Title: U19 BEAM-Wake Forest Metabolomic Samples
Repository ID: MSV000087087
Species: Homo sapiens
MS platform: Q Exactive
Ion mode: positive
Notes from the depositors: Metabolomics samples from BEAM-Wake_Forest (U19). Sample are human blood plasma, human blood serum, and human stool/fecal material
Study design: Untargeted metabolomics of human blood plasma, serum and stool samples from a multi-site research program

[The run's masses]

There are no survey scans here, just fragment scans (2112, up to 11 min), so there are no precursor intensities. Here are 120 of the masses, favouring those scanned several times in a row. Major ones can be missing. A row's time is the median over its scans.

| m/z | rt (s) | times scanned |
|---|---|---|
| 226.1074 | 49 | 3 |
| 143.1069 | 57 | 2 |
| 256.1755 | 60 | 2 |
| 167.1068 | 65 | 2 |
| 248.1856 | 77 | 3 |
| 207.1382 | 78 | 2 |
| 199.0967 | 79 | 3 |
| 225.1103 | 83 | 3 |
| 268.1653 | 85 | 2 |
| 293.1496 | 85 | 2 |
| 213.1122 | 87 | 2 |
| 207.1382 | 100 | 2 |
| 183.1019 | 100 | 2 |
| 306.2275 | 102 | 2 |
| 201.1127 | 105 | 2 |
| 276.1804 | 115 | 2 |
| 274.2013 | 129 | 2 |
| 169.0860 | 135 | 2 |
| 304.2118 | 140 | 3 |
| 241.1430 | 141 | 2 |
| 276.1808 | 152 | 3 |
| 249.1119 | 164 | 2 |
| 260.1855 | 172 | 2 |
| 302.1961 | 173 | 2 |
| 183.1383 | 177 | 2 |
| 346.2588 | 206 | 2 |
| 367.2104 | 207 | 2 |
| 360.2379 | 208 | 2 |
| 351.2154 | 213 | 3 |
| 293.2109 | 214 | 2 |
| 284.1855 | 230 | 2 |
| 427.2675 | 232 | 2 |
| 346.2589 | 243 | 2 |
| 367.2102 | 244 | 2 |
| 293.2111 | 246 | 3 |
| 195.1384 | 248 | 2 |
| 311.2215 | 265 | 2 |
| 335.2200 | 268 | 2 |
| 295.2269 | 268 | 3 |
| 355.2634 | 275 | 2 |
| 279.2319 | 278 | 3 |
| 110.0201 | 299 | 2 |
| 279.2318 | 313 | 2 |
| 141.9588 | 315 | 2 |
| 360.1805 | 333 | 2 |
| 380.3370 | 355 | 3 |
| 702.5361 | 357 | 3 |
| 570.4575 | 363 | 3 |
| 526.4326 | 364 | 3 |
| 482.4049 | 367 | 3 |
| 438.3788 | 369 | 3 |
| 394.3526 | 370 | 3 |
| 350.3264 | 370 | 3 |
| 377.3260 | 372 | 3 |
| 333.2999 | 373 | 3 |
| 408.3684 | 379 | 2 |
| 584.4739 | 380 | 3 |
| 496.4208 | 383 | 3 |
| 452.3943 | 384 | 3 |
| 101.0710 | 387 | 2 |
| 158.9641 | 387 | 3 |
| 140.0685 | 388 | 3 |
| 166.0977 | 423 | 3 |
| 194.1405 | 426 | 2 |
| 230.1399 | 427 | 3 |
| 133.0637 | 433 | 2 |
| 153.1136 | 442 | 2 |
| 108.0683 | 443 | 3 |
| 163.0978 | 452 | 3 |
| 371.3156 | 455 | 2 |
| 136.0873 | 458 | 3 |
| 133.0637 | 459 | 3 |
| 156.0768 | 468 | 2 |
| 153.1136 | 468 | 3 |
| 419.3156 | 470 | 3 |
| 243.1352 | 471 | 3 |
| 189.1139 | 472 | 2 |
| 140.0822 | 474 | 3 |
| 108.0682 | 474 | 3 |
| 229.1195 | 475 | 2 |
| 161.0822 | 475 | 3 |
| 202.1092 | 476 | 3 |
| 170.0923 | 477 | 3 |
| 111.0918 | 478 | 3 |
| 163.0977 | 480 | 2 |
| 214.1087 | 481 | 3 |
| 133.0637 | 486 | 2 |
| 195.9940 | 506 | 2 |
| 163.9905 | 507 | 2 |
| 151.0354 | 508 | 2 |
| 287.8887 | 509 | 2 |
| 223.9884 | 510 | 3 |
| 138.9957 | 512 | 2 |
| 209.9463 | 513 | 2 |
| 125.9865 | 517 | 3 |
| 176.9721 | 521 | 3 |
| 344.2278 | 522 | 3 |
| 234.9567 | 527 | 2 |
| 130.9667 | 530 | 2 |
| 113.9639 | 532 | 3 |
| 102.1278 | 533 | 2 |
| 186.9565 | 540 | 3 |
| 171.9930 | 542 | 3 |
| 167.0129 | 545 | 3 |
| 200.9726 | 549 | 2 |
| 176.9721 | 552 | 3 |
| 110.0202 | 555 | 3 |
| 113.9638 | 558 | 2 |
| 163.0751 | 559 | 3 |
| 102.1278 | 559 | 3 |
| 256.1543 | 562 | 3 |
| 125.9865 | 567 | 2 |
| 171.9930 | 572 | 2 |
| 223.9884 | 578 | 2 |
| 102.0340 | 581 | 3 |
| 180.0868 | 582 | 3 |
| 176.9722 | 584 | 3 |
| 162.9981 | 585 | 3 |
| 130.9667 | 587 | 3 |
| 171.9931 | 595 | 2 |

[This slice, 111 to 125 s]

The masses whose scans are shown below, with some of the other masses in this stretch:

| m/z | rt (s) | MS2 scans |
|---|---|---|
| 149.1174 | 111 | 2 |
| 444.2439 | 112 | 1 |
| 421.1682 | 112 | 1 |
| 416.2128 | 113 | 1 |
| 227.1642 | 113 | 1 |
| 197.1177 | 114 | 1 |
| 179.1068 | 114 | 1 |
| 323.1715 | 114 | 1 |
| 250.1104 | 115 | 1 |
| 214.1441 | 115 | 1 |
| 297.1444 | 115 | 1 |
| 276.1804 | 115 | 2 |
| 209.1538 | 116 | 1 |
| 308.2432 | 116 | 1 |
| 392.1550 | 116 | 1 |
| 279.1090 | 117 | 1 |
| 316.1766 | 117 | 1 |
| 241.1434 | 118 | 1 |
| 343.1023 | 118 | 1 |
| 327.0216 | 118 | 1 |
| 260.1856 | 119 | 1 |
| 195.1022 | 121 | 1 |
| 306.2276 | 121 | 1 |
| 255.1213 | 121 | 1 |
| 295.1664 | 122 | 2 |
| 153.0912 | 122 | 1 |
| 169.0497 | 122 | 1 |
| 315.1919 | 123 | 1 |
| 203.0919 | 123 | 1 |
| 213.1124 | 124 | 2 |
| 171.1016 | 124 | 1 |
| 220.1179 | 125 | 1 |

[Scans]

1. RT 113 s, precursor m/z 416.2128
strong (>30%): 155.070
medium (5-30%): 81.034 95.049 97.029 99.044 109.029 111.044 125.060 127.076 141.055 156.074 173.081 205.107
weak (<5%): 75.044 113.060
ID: C16H34NO11+; most likely C16H30O11 as [M+NH4]+. No structure assigned. (p = 0.89). Class: Organooxygen compounds.
Peak assignments: m/z 205.107 C9H17O5+ | m/z 173.081 C8H13O4+ | m/z 155.070 C8H11O3+ | m/z 141.055 C7H9O3+ | m/z 127.076 C7H11O2+ | m/z 125.060 C7H9O2+ | m/z 113.060 C6H9O2+ | m/z 111.044 C6H7O2+ | m/z 109.029 C6H5O2+ | m/z 99.044 C5H7O2+ | m/z 97.029 C5H5O2+ | m/z 95.049 C6H7O+ | m/z 81.034 C5H5O+ | m/z 75.044 C3H7O2+

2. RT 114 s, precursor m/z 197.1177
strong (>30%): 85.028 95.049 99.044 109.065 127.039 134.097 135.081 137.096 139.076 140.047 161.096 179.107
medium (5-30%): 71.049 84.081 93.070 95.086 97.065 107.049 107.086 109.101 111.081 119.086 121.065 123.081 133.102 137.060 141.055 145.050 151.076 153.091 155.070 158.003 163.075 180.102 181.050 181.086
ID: Precursor loses H2O to 179.107, 2 H2O to 161.096, C2H6O to 151.076, C2H4O2 to 137.096. By mass alone: 155.070 C8H11O3+, 153.091 C9H13O2+, 151.076 C9H11O2+, 141.055 C7H9O3+, 139.076 C8H11O2+, 137.096 C9H13O+, 137.060 C8H9O2+, 135.081 C9H11O+, 134.097 C9H12N+, 133.102 C10H13+, 127.039 C6H7O3+, 123.081 C8H11O+, 121.065 C8H9O+, 119.086 C9H11+, 111.081 C7H11O+, 109.101 C8H13+, 109.065 C7H9O+, 107.086 C8H11+, 107.049 C7H7O+, 99.044 C5H7O2+, 97.065 C6H9O+, 95.086 C7H11+, 95.049 C6H7O+, 93.070 C7H9+, 85.028 C4H5O2+, 71.049 C4H7O+. No confident formula. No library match.

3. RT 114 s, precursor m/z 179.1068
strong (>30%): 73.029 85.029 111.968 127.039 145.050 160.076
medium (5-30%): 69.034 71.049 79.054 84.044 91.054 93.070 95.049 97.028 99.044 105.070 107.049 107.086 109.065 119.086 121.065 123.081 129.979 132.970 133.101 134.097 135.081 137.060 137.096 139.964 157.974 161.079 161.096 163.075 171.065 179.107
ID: Precursor loses H2O to 161.096, C2H2O to 137.096, C3H6 to 137.060, CH2O2 to 133.101. By mass alone: 137.096 C9H13O+, 137.060 C8H9O2+, 135.081 C9H11O+, 134.097 C9H12N+, 133.101 C10H13+, 123.081 C8H11O+, 121.065 C8H9O+, 119.086 C9H11+, 109.065 C7H9O+, 107.086 C8H11+, 107.049 C7H7O+, 105.070 C8H9+, 99.044 C5H7O2+, 97.028 C5H5O2+, 95.049 C6H7O+, 93.070 C7H9+, 91.054 C7H7+, 85.029 C4H5O2+, 79.054 C6H7+, 73.029 C3H5O2+, 71.049 C4H7O+, 69.034 C4H5O+. No confident formula. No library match.

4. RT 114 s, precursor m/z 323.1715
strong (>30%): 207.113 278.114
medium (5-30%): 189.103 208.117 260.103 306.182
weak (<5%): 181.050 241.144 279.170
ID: C15H23N4O4+; most likely C15H22N4O4 as [M+H]+. No structure assigned. This scan alone may not settle the call. (p = 0.77).
Peak assignments: m/z 278.114 C13H16N3O4+ (C2H7N lost) | m/z 260.103 C13H14N3O3+ | m/z 241.144 C13H21O4+ (C2H2N4 lost) | m/z 207.113 C11H15N2O2+ | m/z 189.103 C11H13N2O+ | m/z 181.050 C9H9O4+

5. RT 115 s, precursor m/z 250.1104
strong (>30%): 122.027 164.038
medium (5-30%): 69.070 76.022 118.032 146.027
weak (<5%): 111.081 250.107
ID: C10H20NO4S+; most likely C10H19NO4S as [M+H]+. No structure assigned. (p = 0.88). Class: Carboxylic acids and derivatives. This scan alone may not settle the call.
Chance of each structure for C10H19NO4S [M+H]+: N-acetylfelinine*, CC(=O)NC(CSC(C)(C)CCO)C(=O)O, p=0.14 | CC(=O)NC(CSCCC(C)(C)O)C(=O)O, p=0.03 | other, p=0.83
Peak assignments: m/z 164.038 C5H10NO3S+ (C5H10O lost) | m/z 146.027 C5H8NO2S+ | m/z 122.027 C3H8NO2S+ | m/z 118.032 C4H8NOS+ | m/z 111.081 C7H11O+ | m/z 76.022 C2H6NS+ | m/z 69.070 C5H9+

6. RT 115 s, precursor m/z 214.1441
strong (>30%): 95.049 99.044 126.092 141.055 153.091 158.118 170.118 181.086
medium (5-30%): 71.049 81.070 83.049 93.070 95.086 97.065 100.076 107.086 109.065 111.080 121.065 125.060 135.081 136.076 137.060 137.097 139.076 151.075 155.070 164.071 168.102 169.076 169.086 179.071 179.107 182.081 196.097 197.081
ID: Ion formula C11H20NO3+; adduct and structure open. (p = 0.93).
Peak assignments: m/z 179.107 C11H15O2+ (H2O + NH3 lost) | m/z 170.118 C9H16NO2+ (C2H4O lost) | m/z 169.086 C9H13O3+ (C2H7N lost) | m/z 168.102 C9H14NO2+ (C2H6O lost) | m/z 158.118 C8H16NO2+ (C3H4O lost) | m/z 155.070 C8H11O3+ (C3H9N lost) | m/z 153.091 C9H13O2+ (C2H7NO lost) | m/z 151.075 C9H11O2+ | m/z 141.055 C7H9O3+ (C4H11N lost) | m/z 139.076 C8H11O2+ (C3H9NO lost) | m/z 137.097 C9H13O+ (C2H7NO2 lost) | m/z 137.060 C8H9O2+ | m/z 135.081 C9H11O+ | m/z 125.060 C7H9O2+ (C4H11NO lost) | m/z 121.065 C8H9O+ | m/z 111.080 C7H11O+ | m/z 109.065 C7H9O+ | m/z 107.086 C8H11+ | m/z 99.044 C5H7O2+ | m/z 97.065 C6H9O+ | m/z 95.086 C7H11+ | m/z 95.049 C6H7O+ | m/z 93.070 C7H9+ | m/z 83.049 C5H7O+ | m/z 81.070 C6H9+ | m/z 71.049 C4H7O+

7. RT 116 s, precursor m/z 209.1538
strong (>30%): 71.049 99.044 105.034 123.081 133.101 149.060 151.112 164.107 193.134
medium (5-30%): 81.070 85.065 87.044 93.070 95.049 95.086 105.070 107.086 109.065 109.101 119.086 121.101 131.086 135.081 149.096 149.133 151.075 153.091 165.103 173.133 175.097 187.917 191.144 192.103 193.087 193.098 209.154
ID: C13H21O2+; most likely C13H20O2 as [M+H]+. No structure assigned. (p = 0.74).
Chance of each structure for C13H20O2 [M+H]+: CC(=O)C=CC12OC1(C)CCCC2(C)C, p=0.21 | 3,5,5-trimethyl-4-(3-oxobutyl)cyclohex-2-en-1-one, CC(=O)CCC1C(C)=CC(=O)CC1(C)C, p=0.09 | other, p=0.70
Peak assignments: m/z 209.154 C13H21O2+ (precursor) | m/z 191.144 C13H19O+ (H2O lost) | m/z 173.133 C13H17+ (2 H2O lost) | m/z 153.091 C9H13O2+ (C4H8 lost) | m/z 151.112 C10H15O+ (C3H6O lost) | m/z 151.075 C9H11O2+ (C4H10 lost) | m/z 149.133 C11H17+ (C2H4O2 lost) | m/z 149.096 C10H13O+ (C3H8O lost) | m/z 135.081 C9H11O+ (C4H10O lost) | m/z 133.101 C10H13+ (C3H8O2 lost) | m/z 131.086 C10H11+ | m/z 123.081 C8H11O+ (C5H10O lost) | m/z 121.101 C9H13+ (C4H8O2 lost) | m/z 119.086 C9H11+ (C4H10O2 lost) | m/z 109.101 C8H13+ | m/z 109.065 C7H9O+ | m/z 107.086 C8H11+ | m/z 105.070 C8H9+ | m/z 105.034 C7H5O+ | m/z 99.044 C5H7O2+ | m/z 95.086 C7H11+ | m/z 95.049 C6H7O+ | m/z 93.070 C7H9+ | m/z 87.044 C4H7O2+ | m/z 85.065 C5H9O+ | m/z 81.070 C6H9+ | m/z 71.049 C4H7O+

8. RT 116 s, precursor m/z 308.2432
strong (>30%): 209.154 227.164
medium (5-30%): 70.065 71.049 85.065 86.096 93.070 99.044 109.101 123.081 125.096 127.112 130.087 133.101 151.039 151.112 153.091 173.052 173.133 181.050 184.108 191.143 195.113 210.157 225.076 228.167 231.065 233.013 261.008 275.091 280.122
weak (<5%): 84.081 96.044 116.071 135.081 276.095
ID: C15H34NO5+; most likely C15H30O5 as [M+NH4]+. No structure assigned. (p = 0.73).
Peak assignments: m/z 227.164 C13H23O3+ | m/z 209.154 C13H21O2+ | m/z 191.143 C13H19O+ | m/z 153.091 C9H13O2+ | m/z 151.112 C10H15O+ | m/z 135.081 C9H11O+ | m/z 133.101 C10H13+ | m/z 127.112 C8H15O+ | m/z 125.096 C8H13O+ | m/z 123.081 C8H11O+ | m/z 109.101 C8H13+ | m/z 99.044 C5H7O2+ | m/z 93.070 C7H9+ | m/z 85.065 C5H9O+ | m/z 71.049 C4H7O+

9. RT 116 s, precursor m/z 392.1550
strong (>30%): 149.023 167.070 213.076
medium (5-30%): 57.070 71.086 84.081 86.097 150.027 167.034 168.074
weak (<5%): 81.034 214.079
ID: C16H26NO10+; most likely C16H22O10 as [M+NH4]+. No structure assigned. (p = 0.97). Class: Organooxygen compounds.
Peak assignments: m/z 213.076 C10H13O5+ | m/z 167.070 C9H11O3+ | m/z 167.034 C8H7O4+ | m/z 149.023 C8H5O3+ | m/z 81.034 C5H5O+ | m/z 71.086 C5H11+ | m/z 57.070 C4H9+

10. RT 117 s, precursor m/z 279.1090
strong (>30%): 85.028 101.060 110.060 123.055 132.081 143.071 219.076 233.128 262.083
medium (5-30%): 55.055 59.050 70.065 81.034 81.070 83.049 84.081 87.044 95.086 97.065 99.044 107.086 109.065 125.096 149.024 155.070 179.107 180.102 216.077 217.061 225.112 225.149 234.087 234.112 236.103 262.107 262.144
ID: Tentative composition C12H15N4O4+. (p = 0.63).
Peak assignments: m/z 262.107 C12H14N4O3+• | m/z 262.083 C12H12N3O4+ (NH3 lost) | m/z 236.103 C11H14N3O3+ (HNCO lost) | m/z 234.112 C11H14N4O2+• | m/z 234.087 C11H12N3O3+ (CH3NO lost) | m/z 225.112 C10H15N3O3+• | m/z 219.076 C11H11N2O3+ (CH4N2O lost) | m/z 217.061 C11H9N2O3+ (CH6N2O lost) | m/z 216.077 C11H10N3O2+ (CH5NO2 lost) | m/z 180.102 C10H14NO2+ (C2HN3O2 lost) | m/z 155.070 C8H11O3+ | m/z 149.024 C8H5O3+ | m/z 143.071 C7H11O3+ | m/z 132.081 C9H10N+ | m/z 125.096 C8H13O+ | m/z 123.055 C6H7N2O+ | m/z 110.060 C6H8NO+ | m/z 109.065 C7H9O+ | m/z 107.086 C8H11+ | m/z 101.060 C5H9O2+ | m/z 99.044 C5H7O2+ | m/z 97.065 C6H9O+ | m/z 95.086 C7H11+ | m/z 87.044 C4H7O2+ | m/z 85.028 C4H5O2+ | m/z 84.081 C5H10N+ | m/z 83.049 C5H7O+ | m/z 81.070 C6H9+ | m/z 81.034 C5H5O+ | m/z 70.065 C4H8N+ | m/z 59.050 C3H7O+ | m/z 55.055 C4H7+

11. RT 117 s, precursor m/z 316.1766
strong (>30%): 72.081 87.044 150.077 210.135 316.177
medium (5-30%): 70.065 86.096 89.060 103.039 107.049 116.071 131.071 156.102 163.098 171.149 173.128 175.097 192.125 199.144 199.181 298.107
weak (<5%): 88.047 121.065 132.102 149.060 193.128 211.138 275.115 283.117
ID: Tentative formulas, best first: C16H22N5O2+, score 0.81. The first would be C16H21N5O2 as [M+H]+. Assuming C16H22N5O2+: assigned product ions: 210.135 C9H16N5O+, 199.144 C10H19N2O2+, 192.125 C9H14N5+, 173.128 C8H17N2O2+, 163.098 C8H11N4+, 156.102 C8H14NO2+, 150.077 C6H8N5+, 149.060 C9H9O2+, 132.102 C6H14NO2+, 121.065 C8H9O+, 116.071 C5H10NO2+, 107.049 C7H7O+, 87.044 C4H7O2+, 86.096 C5H12N+, 72.081 C4H10N+, 70.065 C4H8N+. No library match.

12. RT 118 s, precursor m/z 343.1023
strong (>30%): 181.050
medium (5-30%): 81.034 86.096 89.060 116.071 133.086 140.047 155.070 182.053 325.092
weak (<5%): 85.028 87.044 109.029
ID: Tentatively COc1cc(C(=O)OCC2OC(O)C(O)C(O)C2O)cc(OC)c1O or a related isomer (C15H20O10, [M+H-H2O]+). (p = 0.51).
Chance of each structure for C15H20O10 [M+H-H2O]+: COc1cc(C(=O)OCC2OC(O)C(O)C(O)C2O)cc(OC)c1O, p=0.38 | Benzoic acid + 1O, 2MeO, O-Hex, COc1cc(C(=O)OC2OC(CO)C(O)C(O)C2O)cc(OC)c1O, p=0.09 | other, p=0.53
Peak assignments: m/z 325.092 C15H17O8+ (H2O lost) | m/z 181.050 C9H9O4+ | m/z 155.070 C8H11O3+ | m/z 133.086 C6H13O3+ | m/z 109.029 C6H5O2+ | m/z 89.060 C4H9O2+ | m/z 87.044 C4H7O2+ | m/z 85.028 C4H5O2+ | m/z 81.034 C5H5O+

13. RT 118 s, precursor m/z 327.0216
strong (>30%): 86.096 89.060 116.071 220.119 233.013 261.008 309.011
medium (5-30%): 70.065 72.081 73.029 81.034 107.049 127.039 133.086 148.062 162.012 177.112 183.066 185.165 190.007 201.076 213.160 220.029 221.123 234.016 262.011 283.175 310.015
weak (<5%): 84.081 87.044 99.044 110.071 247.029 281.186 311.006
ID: [M+H]+ of C11H10N4O4S2, probably Hirudonucleodisulfide b, CSc1c(C(O)CO)sc2nc3[nH]c(=O)[nH]c(=O)c3nc12.

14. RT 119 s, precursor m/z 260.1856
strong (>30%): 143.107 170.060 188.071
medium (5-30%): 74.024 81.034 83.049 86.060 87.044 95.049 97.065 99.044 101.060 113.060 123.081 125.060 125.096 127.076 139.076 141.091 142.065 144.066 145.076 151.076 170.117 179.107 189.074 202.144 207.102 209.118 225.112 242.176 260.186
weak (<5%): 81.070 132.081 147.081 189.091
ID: Tentative composition C13H26NO4+. Much of the strong signal is not assigned to this ion.

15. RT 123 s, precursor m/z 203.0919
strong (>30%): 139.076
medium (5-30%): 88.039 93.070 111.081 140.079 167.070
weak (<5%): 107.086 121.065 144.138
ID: C9H15O5+; most likely C9H14O5 as [M+H]+. No structure assigned. (p = 0.87).
Peak assignments: m/z 167.070 C9H11O3+ (2 H2O lost) | m/z 139.076 C8H11O2+ (CH2O2 + H2O lost) | m/z 121.065 C8H9O+ | m/z 111.081 C7H11O+ (C2H4O4 lost) | m/z 107.086 C8H11+ (CH4O5 lost) | m/z 93.070 C7H9+

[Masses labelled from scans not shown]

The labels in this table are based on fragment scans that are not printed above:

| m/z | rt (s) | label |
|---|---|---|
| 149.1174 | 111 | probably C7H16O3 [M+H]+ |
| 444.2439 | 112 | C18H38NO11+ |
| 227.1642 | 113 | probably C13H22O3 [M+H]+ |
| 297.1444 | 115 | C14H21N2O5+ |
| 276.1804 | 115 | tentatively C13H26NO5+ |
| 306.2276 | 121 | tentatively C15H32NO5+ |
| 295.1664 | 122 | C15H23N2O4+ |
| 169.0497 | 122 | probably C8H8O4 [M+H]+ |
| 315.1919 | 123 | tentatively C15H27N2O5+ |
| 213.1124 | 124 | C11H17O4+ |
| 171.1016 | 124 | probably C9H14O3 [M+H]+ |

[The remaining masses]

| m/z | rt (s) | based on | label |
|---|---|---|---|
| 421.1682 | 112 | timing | probably [M+Na]+ of the molecule that gives 416.2128 (C16H30O11) |
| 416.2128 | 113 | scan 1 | probably C16H30O11 [M+NH4]+ |
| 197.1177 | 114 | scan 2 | not assigned |
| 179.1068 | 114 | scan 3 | not assigned |
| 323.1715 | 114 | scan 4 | probably C15H22N4O4 [M+H]+ |
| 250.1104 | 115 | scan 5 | probably C10H19NO4S [M+H]+ |
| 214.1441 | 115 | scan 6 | C11H20NO3+ |
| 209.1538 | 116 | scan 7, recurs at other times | probably C13H20O2 [M+H]+ (perhaps background, or a peak's tail) |
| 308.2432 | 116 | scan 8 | probably C15H30O5 [M+NH4]+ |
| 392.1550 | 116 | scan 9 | probably C16H22O10 [M+NH4]+ |
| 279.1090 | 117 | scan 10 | tentatively C12H15N4O4+ |
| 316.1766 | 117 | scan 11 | not assigned |
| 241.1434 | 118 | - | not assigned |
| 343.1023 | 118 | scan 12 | tentatively COc1cc(C(=O)OCC2OC(O)C(O)C(O)C2O)cc(OC)c1O or an isomer, C15H20O10 [M+H-H2O]+ |
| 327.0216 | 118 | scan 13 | likely Hirudonucleodisulfide b, C11H10N4O4S2 [M+H]+ |
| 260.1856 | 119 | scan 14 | tentatively C13H26NO4+ (the spectrum may be mixed) |
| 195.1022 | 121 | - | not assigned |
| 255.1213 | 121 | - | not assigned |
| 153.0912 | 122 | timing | probably [M+H-H2O]+ of the molecule that gives 171.1016 (C9H14O3) |
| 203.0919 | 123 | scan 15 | probably C9H14O5 [M+H]+ |
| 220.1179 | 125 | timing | probably [M+NH4]+ of the molecule that gives 203.0919 (C9H14O5) |

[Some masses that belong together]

- At 113 s, 2 masses probably come from one molecule, C16H30O11: 416.2128 [M+NH4]+ and 421.1682 [M+Na]+.
- At 123 s, 2 masses probably come from one molecule, C9H14O5: 203.0919 [M+H]+ and 220.1179 [M+NH4]+.
- At 124 s, 2 masses probably come from one molecule, C9H14O3: 171.1016 [M+H]+ and 153.0912 [M+H-H2O]+.